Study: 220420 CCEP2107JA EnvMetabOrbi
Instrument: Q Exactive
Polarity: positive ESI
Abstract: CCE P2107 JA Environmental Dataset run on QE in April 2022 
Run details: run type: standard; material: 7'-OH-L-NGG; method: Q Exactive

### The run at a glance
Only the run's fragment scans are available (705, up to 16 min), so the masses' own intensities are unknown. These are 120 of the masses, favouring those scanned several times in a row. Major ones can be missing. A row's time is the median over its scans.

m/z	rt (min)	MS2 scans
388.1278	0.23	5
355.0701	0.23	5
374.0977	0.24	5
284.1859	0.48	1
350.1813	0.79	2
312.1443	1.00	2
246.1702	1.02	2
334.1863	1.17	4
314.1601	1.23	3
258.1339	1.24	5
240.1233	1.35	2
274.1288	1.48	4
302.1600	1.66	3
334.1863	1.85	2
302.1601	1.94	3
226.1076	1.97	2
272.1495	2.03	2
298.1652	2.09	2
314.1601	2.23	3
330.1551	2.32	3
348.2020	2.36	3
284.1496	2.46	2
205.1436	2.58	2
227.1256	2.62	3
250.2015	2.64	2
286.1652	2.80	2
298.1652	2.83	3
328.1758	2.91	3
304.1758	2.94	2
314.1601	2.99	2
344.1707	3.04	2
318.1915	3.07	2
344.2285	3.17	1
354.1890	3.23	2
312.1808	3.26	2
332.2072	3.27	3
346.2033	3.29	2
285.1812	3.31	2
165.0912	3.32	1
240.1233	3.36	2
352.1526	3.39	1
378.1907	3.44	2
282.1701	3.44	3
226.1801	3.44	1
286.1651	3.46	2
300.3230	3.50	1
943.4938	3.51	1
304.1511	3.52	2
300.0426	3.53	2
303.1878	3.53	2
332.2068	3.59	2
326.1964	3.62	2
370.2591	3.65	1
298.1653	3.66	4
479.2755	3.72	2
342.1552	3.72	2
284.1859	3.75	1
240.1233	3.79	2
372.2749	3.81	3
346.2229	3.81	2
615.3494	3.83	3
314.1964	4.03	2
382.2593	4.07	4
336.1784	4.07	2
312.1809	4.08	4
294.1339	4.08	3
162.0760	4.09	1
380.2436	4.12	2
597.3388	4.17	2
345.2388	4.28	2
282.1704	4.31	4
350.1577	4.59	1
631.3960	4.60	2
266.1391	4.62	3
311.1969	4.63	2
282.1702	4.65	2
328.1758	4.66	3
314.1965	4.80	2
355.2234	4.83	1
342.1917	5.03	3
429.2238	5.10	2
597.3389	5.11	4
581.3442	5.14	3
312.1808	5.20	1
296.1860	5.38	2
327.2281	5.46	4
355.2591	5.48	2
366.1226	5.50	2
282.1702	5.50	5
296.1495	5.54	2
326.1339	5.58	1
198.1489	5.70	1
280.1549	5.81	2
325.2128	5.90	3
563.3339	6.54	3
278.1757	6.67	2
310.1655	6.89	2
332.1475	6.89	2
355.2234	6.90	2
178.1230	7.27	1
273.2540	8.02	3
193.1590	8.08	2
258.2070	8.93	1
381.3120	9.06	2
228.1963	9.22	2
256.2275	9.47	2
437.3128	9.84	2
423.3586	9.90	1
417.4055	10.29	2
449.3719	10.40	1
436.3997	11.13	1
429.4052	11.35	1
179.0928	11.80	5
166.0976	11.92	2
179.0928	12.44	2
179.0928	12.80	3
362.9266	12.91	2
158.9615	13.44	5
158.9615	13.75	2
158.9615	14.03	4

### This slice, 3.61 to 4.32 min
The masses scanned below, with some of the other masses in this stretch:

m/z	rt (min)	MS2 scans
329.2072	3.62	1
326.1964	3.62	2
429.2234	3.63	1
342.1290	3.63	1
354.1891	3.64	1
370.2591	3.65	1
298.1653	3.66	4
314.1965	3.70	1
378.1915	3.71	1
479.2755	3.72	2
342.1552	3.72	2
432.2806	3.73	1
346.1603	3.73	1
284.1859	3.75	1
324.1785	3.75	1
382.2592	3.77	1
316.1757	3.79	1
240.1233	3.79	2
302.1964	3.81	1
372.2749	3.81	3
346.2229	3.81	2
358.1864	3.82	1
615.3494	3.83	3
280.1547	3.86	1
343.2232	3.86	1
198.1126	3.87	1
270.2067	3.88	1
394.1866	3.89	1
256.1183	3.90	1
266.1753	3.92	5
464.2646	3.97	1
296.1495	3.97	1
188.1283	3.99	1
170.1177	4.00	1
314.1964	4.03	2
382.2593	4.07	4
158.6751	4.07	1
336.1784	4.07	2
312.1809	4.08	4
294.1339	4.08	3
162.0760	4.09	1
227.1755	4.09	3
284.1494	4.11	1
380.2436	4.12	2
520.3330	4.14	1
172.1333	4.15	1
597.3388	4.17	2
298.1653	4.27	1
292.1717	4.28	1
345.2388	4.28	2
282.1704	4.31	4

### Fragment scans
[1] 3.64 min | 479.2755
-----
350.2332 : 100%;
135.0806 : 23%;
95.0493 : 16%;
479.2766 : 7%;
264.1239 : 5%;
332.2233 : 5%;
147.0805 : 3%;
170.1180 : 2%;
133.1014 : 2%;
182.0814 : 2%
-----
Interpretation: Best ion formula, uncertain: C25H39N2O7+.

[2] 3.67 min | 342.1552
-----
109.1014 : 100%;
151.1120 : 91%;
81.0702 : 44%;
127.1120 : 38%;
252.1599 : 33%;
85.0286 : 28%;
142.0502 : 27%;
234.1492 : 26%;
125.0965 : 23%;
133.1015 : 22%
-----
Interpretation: Fragment formulas: 151.1120 C10H15O+, 127.1120 C8H15O+, 109.1014 C8H13+, 81.0702 C6H9+. Ion formula C16H24NO7+; adduct and structure open.

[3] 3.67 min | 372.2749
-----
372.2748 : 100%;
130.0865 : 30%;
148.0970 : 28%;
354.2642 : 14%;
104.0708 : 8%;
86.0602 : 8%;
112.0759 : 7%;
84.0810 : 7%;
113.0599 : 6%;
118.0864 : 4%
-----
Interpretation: Ion formula C20H38NO5+; adduct and structure open.

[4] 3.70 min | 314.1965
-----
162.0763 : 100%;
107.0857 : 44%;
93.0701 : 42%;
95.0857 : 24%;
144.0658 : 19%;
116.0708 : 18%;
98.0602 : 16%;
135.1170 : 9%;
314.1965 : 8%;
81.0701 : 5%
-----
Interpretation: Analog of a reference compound (CCCCCCCCCC(=O)N=C(CO)C(=O)O); mass difference +56.0262, +C3H4O. So [M+H]+ of C16H27NO5. Treat the relationship as a lead only.

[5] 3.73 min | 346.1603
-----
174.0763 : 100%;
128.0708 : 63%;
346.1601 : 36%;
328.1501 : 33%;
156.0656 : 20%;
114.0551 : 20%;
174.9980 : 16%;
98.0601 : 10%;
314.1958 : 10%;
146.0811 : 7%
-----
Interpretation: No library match. Formula candidates: C14H24N3O7+ 0.59. Top candidate: [M+H]+ of C14H23N3O7. Neutral losses: H2O to 328.1501. Small ions: 174.0763 C7H12NO4+, 156.0656 C7H10NO3+, 128.0708 C6H10NO2+, 114.0551 C5H8NO2+, 98.0601 C5H8NO+.

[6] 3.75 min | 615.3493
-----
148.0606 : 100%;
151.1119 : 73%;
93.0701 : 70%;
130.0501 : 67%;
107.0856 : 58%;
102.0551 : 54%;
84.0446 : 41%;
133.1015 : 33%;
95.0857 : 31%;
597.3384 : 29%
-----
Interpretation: Assigned product ions: 151.1119 C10H15O+, 148.0606 C5H10NO4+. Best ion formula, uncertain: C30H51N2O11+.

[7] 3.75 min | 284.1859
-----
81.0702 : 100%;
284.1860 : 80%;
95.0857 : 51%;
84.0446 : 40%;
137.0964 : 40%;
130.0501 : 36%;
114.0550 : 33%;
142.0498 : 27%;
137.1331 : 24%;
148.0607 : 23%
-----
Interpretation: Ion formula C15H26NO4+; adduct and structure open. Likely class: Carboxylic acids and derivatives.

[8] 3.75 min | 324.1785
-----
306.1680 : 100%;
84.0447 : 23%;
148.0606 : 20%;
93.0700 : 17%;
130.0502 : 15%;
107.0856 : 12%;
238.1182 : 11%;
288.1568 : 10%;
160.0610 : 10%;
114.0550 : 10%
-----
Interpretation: Ion C15H27NNaO5+, likely [M+Na]+ of C15H27NO5; structure open. Likely class: Carboxylic acids and derivatives. This ion alone may not settle the call.

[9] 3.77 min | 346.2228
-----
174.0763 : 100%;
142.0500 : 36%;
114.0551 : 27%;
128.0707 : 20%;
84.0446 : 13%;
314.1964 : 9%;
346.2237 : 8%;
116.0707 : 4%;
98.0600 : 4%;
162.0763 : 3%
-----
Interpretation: Ion C17H32NO6+, likely [M+H]+ of C17H31NO6; structure open. Likely class: Carboxylic acids and derivatives.

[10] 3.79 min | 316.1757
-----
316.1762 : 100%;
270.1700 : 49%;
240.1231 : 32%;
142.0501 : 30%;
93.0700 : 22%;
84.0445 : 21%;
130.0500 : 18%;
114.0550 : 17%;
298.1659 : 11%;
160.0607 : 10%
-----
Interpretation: Ion C15H26NO6+, likely [M+H]+ of C15H25NO6; structure open. Likely class: Carboxylic acids and derivatives.

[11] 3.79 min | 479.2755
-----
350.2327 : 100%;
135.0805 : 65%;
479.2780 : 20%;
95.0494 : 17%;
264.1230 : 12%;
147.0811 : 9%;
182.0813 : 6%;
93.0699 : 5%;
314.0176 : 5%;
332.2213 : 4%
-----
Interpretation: Assigned ions: 350.2327 C20H32NO4+, 264.1230 C14H18NO4+, 135.0805 C9H11O+, 95.0494 C6H7O+. Best ion formula, uncertain: C25H39N2O7+.

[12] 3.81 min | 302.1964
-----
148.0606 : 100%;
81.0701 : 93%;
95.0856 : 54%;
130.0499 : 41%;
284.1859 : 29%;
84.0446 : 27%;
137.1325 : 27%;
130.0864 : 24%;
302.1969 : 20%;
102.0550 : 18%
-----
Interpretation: Comes out with scan 8, and together they fit one molecule, C15H27NO5, as [M+Na]+ there and [M+H]+ here. That would make the ion C15H28NO5+.
Structure candidates for C15H27NO5 [M+H]+, most likely first: CC(=CCNC(CCC(=O)O)C(=O)O)CCCC(C)(C)O (in silico), p=16%; not listed, p=84%

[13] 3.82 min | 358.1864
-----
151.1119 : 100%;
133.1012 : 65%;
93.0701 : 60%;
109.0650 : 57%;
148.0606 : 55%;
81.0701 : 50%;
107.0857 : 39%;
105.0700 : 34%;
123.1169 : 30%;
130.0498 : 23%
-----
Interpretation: Assigned ions: 151.1119 C10H15O+, 133.1012 C10H13+. Best ion formula, uncertain: C17H28NO7+.

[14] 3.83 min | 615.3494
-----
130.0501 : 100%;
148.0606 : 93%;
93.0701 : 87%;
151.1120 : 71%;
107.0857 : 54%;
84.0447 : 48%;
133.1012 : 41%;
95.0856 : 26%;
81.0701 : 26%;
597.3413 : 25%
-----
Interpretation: Best ion formula, uncertain: C30H51N2O11+.

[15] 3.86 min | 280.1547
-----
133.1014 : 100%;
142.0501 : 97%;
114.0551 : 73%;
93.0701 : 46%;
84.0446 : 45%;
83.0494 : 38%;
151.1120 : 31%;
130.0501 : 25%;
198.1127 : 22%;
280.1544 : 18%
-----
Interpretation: Assigned ions: 142.0501 C6H8NO3+, 133.1014 C10H13+, 114.0551 C5H8NO2+, 93.0701 C7H9+, 84.0446 C4H6NO+, 83.0494 C5H7O+. Ion formula C15H22NO4+; adduct and structure open.

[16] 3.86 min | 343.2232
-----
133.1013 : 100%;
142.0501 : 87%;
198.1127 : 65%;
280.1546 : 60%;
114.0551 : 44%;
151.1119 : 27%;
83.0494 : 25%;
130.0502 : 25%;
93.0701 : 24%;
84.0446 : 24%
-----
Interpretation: Fragment formulas: 280.1546 C15H22NO4+, 198.1127 C10H16NO3+, 151.1119 C10H15O+, 142.0501 C6H8NO3+, 133.1013 C10H13+, 114.0551 C5H8NO2+. Best ion formula, uncertain: C17H31N2O5+.

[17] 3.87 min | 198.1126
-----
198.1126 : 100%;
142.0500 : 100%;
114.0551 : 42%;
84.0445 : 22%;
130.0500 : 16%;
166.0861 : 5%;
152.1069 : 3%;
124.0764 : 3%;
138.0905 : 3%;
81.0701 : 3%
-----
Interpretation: Peaks explained: 142.0500 C6H8NO3+, 114.0551 C5H8NO2+, 84.0445 C4H6NO+. Ion formula C10H16NO3+; adduct and structure open. Likely class: Carboxylic acids and derivatives. Possibly formed in the source.

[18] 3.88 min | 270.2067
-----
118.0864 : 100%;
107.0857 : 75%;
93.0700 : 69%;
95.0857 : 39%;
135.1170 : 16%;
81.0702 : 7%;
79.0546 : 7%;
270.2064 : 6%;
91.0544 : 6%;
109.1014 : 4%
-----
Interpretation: Ion C15H28NO3+, likely [M+H]+ of C15H27NO3; structure open.

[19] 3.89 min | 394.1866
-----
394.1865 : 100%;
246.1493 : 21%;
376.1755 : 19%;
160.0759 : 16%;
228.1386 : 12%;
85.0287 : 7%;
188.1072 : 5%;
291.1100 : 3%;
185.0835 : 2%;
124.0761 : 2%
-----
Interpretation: Best ion formula, uncertain: C20H28NO7+.

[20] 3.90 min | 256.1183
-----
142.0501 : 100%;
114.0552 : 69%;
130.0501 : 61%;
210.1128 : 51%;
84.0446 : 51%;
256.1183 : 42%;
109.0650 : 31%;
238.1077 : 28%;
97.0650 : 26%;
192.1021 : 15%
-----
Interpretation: Ion C12H18NO5+, likely [M+H]+ of C12H17NO5; structure open. Likely class: Carboxylic acids and derivatives.

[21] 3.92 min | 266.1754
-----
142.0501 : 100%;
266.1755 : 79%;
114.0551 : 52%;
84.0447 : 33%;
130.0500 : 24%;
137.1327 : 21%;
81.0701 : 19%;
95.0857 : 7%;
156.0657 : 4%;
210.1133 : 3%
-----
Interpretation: Ion C15H24NO3+, likely [M+H]+ of C15H23NO3; structure open.
Structure candidates, most likely first: CC(C)=CCCC(C)=CCN1C(=O)CCC1C(=O)O as [M+H]+ (in silico), p=16%; N-geranyl-L-glutamic acid, CC(C)=CCCC(C)=CCNC(CCC(=O)O)C(=O)O as [M+H-H2O]+, p=9%; CC(C)=CCCC(C)=CCN1CC(C(=O)O)CC1=O as [M+H]+, p=4%; not listed, p=71%

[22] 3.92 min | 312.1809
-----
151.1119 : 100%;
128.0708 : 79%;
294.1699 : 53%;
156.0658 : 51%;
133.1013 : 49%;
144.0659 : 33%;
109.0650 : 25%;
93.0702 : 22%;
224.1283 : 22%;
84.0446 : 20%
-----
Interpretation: Ion formula C16H26NO5+; adduct and structure open.

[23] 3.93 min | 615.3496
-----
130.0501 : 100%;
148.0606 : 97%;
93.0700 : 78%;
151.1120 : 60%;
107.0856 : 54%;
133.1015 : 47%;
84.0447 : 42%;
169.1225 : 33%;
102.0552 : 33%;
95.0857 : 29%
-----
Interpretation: Best ion formula, uncertain: C30H51N2O11+.

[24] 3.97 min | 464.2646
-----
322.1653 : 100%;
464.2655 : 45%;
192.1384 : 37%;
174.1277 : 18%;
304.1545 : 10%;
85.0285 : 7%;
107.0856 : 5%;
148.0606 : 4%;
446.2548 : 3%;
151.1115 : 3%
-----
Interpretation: Fragments: 322.1653 C17H24NO5+, 304.1545 C17H22NO4+, 192.1384 C12H18NO+, 174.1277 C12H16N+, 107.0856 C8H11+, 85.0285 C4H5O2+. Ion formula C25H38NO7+; adduct and structure open.

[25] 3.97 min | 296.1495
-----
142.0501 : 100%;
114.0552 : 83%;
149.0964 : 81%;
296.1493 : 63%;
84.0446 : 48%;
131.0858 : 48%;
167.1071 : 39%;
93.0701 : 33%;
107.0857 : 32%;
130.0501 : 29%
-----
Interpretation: Ion formula C15H22NO5+; adduct and structure open.

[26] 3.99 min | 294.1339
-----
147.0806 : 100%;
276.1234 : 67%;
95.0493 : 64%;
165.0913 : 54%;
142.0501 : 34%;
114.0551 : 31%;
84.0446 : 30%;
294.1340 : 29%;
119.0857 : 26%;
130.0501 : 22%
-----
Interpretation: Fragments: 276.1234 C15H18NO4+, 165.0913 C10H13O2+, 147.0806 C10H11O+, 95.0493 C6H7O+. Ion C15H20NO5+, likely [M+H]+ of C15H19NO5; structure open. Likely class: Carboxylic acids and derivatives.

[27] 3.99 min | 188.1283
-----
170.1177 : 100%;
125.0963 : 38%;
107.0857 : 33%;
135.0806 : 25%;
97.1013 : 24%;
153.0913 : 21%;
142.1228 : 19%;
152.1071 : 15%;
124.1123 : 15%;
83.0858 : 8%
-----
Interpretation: [M+H]+ of C9H17NO3; best candidate, uncertain: 9-amino-9-oxononanoic acid, NC(=O)CCCCCCCC(=O)O. Likely class: Fatty Acyls.
Structure candidates for C9H17NO3 [M+H]+, most likely first: 9-amino-9-oxononanoic acid, NC(=O)CCCCCCCC(=O)O, p=53%; 8-amino-7-oxononanoic acid, CC(N)C(=O)CCCCCC(=O)O, p=7%; 8-amino-2-methyl-8-oxooctanoic acid, CC(CCCCCC(N)=O)C(=O)O, p=5%; not listed, p=35%

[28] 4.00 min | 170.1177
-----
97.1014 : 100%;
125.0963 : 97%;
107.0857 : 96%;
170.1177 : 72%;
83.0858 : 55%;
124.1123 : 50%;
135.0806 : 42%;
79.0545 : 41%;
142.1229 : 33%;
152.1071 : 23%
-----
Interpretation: Appears at about the same time as scan 27, and the two masses fit one molecule, C9H17NO3, as [M+H]+ there and [M+H-H2O]+ here. The ion is then C9H16NO2+.

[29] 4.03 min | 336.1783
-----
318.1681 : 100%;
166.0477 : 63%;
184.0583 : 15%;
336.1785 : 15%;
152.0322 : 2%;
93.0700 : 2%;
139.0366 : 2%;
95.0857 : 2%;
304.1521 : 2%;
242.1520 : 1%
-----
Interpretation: Peaks explained: 318.1681 C16H25NNaO4+, 184.0583 C6H11NNaO4+, 166.0477 C6H9NNaO3+. Best ion formula, uncertain: C16H27NNaO5+.

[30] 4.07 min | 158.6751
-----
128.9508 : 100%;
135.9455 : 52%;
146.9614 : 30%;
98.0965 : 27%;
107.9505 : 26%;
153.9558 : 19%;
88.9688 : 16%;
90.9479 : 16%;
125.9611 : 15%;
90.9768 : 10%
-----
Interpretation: Reads as inorganic or metal-containing ion.

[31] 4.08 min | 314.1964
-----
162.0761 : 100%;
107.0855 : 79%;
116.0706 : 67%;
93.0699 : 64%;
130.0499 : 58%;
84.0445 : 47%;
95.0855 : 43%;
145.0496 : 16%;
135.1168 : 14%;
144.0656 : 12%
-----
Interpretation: Level 3: related to the [M+H]+ ion of aminoadipic-acid-C12:0, CCCCCCCCCCCC(=O)NC(CCCC(=O)O)C(=O)O, with -C2H6 (-30.0470 Da). So [M+H]+ of C16H27NO5. The link is tentative.

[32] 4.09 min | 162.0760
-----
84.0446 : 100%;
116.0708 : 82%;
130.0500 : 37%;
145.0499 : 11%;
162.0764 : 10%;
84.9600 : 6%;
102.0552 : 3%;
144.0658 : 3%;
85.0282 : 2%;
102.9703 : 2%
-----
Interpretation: Assigned ions: 145.0499 C6H9O4+, 116.0708 C5H10NO2+, 84.0446 C4H6NO+. C6H11NO4, seen as [M+H]+. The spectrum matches Glutamic acid gamma methyl ester, COC(=O)CCC(N)C(=O)O (MSI level 2).

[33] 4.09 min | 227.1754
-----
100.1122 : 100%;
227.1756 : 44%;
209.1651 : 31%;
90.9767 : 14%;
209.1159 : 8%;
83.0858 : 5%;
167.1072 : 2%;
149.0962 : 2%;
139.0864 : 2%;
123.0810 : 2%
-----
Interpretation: Assigned product ions: 209.1651 C12H21N2O+, 100.1122 C6H14N+, 83.0858 C6H11+. Ion formula C12H23N2O2+; adduct and structure open.

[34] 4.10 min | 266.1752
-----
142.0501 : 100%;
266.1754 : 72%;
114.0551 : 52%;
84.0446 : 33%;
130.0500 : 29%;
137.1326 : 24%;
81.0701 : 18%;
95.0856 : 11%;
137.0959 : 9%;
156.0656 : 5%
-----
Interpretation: Ion formula C15H24NO3+; adduct and structure open.

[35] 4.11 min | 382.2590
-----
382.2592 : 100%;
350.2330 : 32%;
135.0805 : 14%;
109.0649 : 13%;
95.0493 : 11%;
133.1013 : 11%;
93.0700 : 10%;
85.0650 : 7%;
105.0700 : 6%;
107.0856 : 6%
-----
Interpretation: Ion C21H36NO5+, likely [M+H]+ of C21H35NO5; structure open.

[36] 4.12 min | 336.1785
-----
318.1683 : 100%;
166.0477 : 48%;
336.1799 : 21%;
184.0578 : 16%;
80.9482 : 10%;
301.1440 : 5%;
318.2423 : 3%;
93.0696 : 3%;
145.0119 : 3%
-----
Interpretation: Elutes with scan 31, and together they fit one molecule, C16H27NO5, as [M+H]+ there and [M+Na]+ here. The ion is then C16H27NNaO5+.

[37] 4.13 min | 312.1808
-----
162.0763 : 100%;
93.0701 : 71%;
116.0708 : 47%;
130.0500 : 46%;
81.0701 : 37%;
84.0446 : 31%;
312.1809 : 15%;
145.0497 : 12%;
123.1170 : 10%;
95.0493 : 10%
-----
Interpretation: Ion formula C16H26NO5+; adduct and structure open. This scan alone may not settle the call.

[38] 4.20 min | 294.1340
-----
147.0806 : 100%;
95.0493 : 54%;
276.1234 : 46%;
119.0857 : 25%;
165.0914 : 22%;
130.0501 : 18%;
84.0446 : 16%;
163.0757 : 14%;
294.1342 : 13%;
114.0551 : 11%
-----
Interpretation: Fragment formulas: 276.1234 C15H18NO4+, 165.0914 C10H13O2+, 147.0806 C10H11O+, 119.0857 C9H11+, 95.0493 C6H7O+, 84.0446 C4H6NO+. Ion C15H20NO5+, likely [M+H]+ of C15H19NO5; structure open. Likely class: Carboxylic acids and derivatives.

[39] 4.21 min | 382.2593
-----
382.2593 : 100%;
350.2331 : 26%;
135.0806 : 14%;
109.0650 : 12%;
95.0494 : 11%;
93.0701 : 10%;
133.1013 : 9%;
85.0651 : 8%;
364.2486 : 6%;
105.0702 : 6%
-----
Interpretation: Assigned ions: 350.2331 C20H32NO4+, 135.0806 C9H11O+. Ion C21H36NO5+, likely [M+H]+ of C21H35NO5; structure open.

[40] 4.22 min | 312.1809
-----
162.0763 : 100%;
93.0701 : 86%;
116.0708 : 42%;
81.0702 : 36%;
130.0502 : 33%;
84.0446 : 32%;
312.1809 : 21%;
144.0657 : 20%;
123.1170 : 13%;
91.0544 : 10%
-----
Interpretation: Ion formula C16H26NO5+; adduct and structure open. This scan alone may not settle the call.

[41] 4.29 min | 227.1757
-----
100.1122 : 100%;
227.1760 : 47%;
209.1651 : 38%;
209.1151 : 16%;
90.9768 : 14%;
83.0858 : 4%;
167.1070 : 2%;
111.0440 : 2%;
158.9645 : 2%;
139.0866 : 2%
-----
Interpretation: Peaks explained: 209.1651 C12H21N2O+, 100.1122 C6H14N+. Ion formula C12H23N2O2+; adduct and structure open.

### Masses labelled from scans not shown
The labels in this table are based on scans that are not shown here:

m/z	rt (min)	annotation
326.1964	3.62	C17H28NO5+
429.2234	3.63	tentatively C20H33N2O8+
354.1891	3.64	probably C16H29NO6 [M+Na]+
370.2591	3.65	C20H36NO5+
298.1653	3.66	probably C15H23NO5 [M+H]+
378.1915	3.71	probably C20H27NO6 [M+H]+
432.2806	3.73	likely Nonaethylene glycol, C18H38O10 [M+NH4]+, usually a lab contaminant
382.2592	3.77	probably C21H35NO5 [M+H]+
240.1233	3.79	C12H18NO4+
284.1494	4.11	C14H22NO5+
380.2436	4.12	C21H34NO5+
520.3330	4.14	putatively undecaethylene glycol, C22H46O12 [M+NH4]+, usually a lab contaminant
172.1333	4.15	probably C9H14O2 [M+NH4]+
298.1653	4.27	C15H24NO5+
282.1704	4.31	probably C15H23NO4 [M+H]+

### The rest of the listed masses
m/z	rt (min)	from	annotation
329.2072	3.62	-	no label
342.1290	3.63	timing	probably [M+2Na-H]+ of the molecule that gives 298.1653 (C15H23NO5)
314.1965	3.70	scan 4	probably C16H27NO5 [M+H]+
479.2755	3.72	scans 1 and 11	tentatively C25H39N2O7+
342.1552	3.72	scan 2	C16H24NO7+
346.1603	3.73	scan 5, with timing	probably [M+2Na-H]+ of the molecule that gives 302.1964 (C15H27NO5)
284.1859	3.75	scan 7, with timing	probably [M+H-H2O]+ of the molecule that gives 302.1964 (C15H27NO5)
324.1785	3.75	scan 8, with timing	probably [M+Na]+ of the molecule that gives 302.1964 (C15H27NO5)
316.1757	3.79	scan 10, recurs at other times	probably C15H25NO6 [M+H]+ (perhaps background, or a peak's tail)
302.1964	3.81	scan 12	probably C15H27NO5 [M+H]+
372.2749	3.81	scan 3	C20H38NO5+
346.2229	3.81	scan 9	probably C17H31NO6 [M+H]+
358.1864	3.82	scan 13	tentatively C17H28NO7+
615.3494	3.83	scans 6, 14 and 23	tentatively C30H51N2O11+
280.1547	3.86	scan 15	C15H22NO4+
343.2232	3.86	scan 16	tentatively C17H31N2O5+
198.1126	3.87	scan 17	C10H16NO3+
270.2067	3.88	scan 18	probably C15H27NO3 [M+H]+
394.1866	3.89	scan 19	tentatively C20H28NO7+
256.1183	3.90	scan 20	probably C12H17NO5 [M+H]+
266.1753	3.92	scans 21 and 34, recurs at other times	probably C15H23NO3 [M+H]+ (perhaps background, or a peak's tail)
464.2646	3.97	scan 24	C25H38NO7+
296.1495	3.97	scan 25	C15H22NO5+
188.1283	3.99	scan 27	tentatively 9-amino-9-oxononanoic acid, C9H17NO3 [M+H]+
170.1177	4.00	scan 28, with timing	probably [M+H-H2O]+ of the molecule that gives 188.1283 (tentatively 9-amino-9-oxononanoic acid)
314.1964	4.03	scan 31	probably C16H27NO5 [M+H]+
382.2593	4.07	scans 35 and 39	probably C21H35NO5 [M+H]+
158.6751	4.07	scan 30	probably an inorganic or metal-containing ion
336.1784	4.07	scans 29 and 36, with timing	probably [M+Na]+ of the molecule that gives 314.1964 (C16H27NO5)
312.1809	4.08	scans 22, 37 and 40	C16H26NO5+
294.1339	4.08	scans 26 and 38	probably C15H19NO5 [M+H]+
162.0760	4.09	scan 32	putatively Glutamic acid gamma methyl ester, C6H11NO4 [M+H]+
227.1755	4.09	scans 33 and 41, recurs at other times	C12H23N2O2+ (perhaps background, or a peak's tail)
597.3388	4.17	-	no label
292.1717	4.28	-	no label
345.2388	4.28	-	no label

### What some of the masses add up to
- At 3.66 min, 2 masses probably come from one molecule, C15H23NO5: 298.1653 [M+H]+ and 342.1290 [M+2Na-H]+.
- At 3.81 min, 4 masses probably come from one molecule, C15H27NO5: 302.1964 [M+H]+, 324.1785 [M+Na]+, 284.1859 [M+H-H2O]+ and 346.1603 [M+2Na-H]+.
- At 3.99 min, 2 masses probably come from one molecule, tentatively 9-amino-9-oxononanoic acid (C9H17NO3): 188.1283 [M+H]+ and 170.1177 [M+H-H2O]+.
- At 4.03 min, 2 masses probably come from one molecule, C16H27NO5: 314.1964 [M+H]+ and 336.1784 [M+Na]+.